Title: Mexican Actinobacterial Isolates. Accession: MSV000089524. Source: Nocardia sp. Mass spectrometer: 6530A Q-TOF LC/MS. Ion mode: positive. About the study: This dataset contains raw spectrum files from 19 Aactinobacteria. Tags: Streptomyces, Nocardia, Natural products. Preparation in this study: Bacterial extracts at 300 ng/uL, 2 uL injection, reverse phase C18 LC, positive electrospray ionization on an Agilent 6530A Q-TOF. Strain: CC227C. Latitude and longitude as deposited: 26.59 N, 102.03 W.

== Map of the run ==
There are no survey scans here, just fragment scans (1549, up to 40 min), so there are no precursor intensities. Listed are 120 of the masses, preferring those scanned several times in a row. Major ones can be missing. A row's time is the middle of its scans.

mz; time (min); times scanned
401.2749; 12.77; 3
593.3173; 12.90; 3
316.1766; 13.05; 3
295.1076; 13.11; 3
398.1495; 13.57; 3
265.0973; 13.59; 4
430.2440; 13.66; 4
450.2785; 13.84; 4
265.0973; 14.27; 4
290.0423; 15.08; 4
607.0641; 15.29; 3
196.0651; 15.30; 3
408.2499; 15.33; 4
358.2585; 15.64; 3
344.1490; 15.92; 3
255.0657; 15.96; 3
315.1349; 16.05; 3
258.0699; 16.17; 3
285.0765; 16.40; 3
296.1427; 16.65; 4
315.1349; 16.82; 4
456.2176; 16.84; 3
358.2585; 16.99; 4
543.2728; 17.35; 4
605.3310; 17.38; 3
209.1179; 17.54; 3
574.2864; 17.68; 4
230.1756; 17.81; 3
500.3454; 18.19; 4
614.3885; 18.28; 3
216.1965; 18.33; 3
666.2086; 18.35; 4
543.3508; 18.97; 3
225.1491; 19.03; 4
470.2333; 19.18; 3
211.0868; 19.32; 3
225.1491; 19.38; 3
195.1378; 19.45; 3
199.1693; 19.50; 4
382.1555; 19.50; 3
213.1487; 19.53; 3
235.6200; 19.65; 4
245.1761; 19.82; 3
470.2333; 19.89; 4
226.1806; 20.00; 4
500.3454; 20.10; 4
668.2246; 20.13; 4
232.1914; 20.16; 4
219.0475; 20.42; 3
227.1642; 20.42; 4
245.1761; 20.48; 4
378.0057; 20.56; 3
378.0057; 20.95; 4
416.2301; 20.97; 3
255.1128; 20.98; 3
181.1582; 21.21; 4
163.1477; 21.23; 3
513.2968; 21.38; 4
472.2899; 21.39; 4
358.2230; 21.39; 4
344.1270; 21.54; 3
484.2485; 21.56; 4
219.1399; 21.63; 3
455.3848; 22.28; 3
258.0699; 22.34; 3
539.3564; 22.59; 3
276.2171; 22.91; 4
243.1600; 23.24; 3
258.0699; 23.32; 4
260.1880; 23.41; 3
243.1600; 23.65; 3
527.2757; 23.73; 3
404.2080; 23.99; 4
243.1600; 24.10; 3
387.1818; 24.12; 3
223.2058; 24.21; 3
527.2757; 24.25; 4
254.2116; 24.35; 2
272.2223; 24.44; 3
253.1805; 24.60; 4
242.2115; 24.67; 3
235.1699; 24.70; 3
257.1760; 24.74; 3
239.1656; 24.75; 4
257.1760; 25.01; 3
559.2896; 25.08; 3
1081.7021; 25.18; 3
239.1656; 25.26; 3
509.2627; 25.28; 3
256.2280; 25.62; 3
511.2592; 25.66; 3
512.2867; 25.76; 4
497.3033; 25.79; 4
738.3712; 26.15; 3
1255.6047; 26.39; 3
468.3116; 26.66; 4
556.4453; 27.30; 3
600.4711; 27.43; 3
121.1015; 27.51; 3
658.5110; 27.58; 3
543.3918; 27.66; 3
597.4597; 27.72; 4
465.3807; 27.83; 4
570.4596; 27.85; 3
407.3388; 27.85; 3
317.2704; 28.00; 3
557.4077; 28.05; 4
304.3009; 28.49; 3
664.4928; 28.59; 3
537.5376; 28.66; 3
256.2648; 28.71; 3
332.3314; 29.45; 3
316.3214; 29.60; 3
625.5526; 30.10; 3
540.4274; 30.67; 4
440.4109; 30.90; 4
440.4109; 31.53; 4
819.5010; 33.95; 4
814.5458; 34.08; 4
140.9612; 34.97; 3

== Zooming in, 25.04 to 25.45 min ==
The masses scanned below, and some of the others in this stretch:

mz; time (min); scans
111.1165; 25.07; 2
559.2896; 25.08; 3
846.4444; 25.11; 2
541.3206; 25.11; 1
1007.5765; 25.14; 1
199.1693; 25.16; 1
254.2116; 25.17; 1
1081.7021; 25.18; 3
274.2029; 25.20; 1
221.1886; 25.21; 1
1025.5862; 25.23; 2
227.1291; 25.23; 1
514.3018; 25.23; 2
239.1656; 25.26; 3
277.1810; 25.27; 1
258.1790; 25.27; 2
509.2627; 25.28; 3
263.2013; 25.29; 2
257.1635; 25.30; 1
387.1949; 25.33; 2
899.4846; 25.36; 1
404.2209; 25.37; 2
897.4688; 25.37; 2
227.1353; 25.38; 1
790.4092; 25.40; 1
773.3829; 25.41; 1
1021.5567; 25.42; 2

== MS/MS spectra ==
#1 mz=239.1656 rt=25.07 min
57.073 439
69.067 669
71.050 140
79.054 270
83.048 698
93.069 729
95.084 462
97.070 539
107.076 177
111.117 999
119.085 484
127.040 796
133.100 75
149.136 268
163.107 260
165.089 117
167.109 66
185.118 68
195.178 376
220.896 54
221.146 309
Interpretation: Tentative composition C14H23O3+. This scan alone may not settle the call. (p = 0.68).
Chance of each structure for C14H22O3 [M+H]+: Saccharomonopyrone C, CCCCCCCc1oc(=O)c(C)c(O)c1C 9%; Appenolide C, CCC(O)CCCCC=CC1=C(C)C(=O)OC1 3%; geranyl acetoacetate, CC(=O)CC(=O)OCC=C(C)CCC=C(C)C 3%; other 85%
Peaks: 71.050 = C4H7O+; 79.054 = C6H7+; 83.048 = C5H7O+; 93.069 = C7H9+; 95.084 = C7H11+; 111.117 = C8H15+; 119.085 = C9H11+; 127.040 = C6H7O3+; 133.100 = C10H13+; 165.089 = C10H13O2+; 185.118 = C10H17O3+

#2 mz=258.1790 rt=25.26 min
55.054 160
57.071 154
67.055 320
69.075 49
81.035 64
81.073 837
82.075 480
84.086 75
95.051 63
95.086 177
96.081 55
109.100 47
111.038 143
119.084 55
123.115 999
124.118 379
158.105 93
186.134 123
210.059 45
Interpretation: Low-mass fragments fit 95.086 C7H11+, 67.055 C5H7+, 57.071 C4H9+, 55.054 C4H7+. Formula: undetermined. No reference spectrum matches.

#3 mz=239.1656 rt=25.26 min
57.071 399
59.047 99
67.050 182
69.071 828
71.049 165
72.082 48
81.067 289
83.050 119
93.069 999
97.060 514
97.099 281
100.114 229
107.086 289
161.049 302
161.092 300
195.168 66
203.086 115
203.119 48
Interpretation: Tentative composition C14H23O3+. (p = 0.73).
Chance of each structure for C14H22O3 [M+H]+: Saccharomonopyrone C, CCCCCCCc1oc(=O)c(C)c(O)c1C 14%; Appenolide C, CCC(O)CCCCC=CC1=C(C)C(=O)OC1 4%; geranyl acetoacetate, CC(=O)CC(=O)OCC=C(C)CCC=C(C)C 4%; other 78%
Peaks: 57.071 = C4H9+; 59.047 = C3H7O+; 69.071 = C5H9+; 71.049 = C4H7O+; 83.050 = C5H7O+; 93.069 = C7H9+; 97.099 = C7H13+; 107.086 = C8H11+

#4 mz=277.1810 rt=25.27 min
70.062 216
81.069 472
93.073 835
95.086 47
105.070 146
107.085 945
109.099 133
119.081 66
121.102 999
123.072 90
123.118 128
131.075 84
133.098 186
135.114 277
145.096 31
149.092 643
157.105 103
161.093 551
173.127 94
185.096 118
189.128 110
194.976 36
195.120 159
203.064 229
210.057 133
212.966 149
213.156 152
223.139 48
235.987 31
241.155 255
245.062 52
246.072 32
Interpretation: Tentative composition C17H25O3+. Much of the strong signal is not assigned to this ion.

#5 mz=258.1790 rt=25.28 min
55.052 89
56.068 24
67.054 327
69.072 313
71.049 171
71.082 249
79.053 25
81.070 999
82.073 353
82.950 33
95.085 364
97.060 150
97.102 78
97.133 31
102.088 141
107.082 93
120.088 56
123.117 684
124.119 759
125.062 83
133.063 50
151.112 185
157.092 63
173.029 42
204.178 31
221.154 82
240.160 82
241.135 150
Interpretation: Low-mass fragments fit 123.117 C9H15+, 55.052 C4H7+. Formula: undetermined. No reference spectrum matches.

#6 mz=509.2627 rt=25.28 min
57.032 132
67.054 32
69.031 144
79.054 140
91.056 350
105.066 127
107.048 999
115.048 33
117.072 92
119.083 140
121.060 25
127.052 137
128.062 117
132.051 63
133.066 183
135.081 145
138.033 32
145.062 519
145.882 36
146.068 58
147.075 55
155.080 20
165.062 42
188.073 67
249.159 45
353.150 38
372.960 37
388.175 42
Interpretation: Low-mass fragments fit 147.075 C5H11N2O3+, 57.032 C3H5O+. Formula: undetermined. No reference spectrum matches.

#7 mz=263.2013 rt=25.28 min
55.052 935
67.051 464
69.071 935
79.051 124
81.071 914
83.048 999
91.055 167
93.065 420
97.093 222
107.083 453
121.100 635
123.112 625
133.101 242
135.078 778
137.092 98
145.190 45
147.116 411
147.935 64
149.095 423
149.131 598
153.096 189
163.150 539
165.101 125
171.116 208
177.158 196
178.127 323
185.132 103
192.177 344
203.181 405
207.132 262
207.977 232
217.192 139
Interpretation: Losses from the precursor: C2H4O2 to 203.181. Ranked ion formulas (unconfirmed): C17H27O2+, score 0.55. If C17H27O2+: assigned product ions: 203.181 C15H23+, 185.132 C14H17+, 149.131 C11H17+, 149.095 C10H13O+, 147.116 C11H15+, 133.101 C10H13+, 121.100 C9H13+, 91.055 C7H7+, 83.048 C5H7O+, 81.071 C6H9+, 69.071 C5H9+, 55.052 C4H7+. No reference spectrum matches.

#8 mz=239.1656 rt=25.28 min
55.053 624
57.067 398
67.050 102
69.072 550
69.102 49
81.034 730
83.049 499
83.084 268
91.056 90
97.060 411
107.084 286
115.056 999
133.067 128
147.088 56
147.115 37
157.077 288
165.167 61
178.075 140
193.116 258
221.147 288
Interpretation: Tentative composition C14H23O3+. (p = 0.75).
Peaks: 55.053 = C4H7+; 81.034 = C5H5O+; 83.049 = C5H7O+; 83.084 = C6H11+; 91.056 = C7H7+; 107.084 = C8H11+; 115.056 = C9H7+

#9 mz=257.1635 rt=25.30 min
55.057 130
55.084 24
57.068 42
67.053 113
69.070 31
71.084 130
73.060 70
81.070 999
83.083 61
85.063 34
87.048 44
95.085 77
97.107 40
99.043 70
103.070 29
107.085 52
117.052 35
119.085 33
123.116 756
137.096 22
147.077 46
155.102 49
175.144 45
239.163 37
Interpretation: Low-mass fragments fit 71.084 C5H11+. Ranked ion formulas (unconfirmed): C16H21N2O+, score 0.21. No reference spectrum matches.

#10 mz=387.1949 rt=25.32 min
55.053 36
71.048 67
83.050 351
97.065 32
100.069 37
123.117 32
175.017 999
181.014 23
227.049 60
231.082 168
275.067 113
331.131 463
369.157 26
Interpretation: Tentative composition C21H27N2O5+. (p = 0.75).
Peaks: 71.048 = C4H7O+; 83.050 = C5H7O+; 275.067 = C13H11N2O5+; 331.131 = C17H19N2O5+

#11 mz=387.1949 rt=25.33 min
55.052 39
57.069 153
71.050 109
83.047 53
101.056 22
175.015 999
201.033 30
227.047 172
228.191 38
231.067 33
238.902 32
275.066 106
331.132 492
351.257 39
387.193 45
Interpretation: Tentative composition C21H27N2O5+. This scan alone may not settle the call. (p = 0.74).
Peaks: 57.069 = C4H9+; 71.050 = C4H7O+; 83.047 = C5H7O+; 227.047 = C12H7N2O3+; 275.066 = C13H11N2O5+; 387.193 = precursor

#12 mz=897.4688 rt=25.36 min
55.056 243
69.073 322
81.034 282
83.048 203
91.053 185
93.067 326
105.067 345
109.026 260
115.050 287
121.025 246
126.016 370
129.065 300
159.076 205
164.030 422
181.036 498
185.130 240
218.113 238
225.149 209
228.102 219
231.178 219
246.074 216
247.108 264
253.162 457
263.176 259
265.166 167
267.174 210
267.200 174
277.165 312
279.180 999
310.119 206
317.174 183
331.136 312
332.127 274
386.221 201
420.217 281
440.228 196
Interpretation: Low-mass fragments fit 55.056 C4H7+. Formula: undetermined. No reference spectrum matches.

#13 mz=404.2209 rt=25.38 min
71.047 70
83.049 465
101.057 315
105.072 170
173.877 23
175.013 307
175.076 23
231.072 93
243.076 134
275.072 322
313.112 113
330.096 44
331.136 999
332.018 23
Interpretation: Tentative composition C21H30N3O5+. This scan alone may not settle the call. Much of the strong signal is not assigned to this ion.

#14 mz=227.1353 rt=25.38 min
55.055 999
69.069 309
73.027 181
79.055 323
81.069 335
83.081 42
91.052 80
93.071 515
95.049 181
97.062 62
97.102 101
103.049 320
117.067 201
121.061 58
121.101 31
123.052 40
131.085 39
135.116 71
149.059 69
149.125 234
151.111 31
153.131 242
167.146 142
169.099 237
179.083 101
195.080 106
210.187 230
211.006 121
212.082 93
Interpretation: Low-mass fragments fit 97.102 C7H13+, 73.027 C3H5O2+, 69.069 C5H9+, 55.055 C4H7+. Formula: undetermined. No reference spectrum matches.

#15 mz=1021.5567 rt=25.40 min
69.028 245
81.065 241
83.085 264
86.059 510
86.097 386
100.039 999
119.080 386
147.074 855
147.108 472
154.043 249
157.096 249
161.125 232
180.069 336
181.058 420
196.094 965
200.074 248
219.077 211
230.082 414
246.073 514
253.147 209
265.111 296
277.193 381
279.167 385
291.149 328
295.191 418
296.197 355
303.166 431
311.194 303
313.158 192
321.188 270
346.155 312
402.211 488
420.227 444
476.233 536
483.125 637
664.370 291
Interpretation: Low-mass fragments fit 147.074 C5H11N2O3+, 86.097 C5H12N+, 86.059 C4H8NO+, 83.085 C6H11+. Formula: undetermined. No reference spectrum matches.

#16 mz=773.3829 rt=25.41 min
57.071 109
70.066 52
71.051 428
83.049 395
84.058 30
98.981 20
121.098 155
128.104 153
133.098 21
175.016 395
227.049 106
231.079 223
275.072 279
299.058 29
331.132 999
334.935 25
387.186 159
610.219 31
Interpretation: Low-mass fragments fit 70.066 C4H8N+, 57.071 C4H9+. Formula: undetermined. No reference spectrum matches.

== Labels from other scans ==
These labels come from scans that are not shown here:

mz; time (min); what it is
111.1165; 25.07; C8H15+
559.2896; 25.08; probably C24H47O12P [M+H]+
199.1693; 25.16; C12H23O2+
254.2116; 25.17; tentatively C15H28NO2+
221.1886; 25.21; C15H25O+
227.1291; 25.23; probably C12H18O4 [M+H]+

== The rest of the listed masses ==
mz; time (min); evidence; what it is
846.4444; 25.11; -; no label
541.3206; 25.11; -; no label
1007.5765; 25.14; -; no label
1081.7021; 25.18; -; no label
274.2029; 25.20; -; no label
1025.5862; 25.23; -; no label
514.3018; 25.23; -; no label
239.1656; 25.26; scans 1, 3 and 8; tentatively C14H23O3+
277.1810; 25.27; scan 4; tentatively C17H25O3+ (the spectrum may be mixed)
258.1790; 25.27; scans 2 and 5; no label
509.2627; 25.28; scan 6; no label
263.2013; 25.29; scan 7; no label
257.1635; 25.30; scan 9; no label
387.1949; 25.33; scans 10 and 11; tentatively C21H27N2O5+
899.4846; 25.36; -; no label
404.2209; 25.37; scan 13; tentatively C21H30N3O5+ (the spectrum may be mixed)
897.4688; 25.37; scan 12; no label
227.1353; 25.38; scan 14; no label
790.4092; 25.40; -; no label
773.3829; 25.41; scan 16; no label
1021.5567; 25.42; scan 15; no label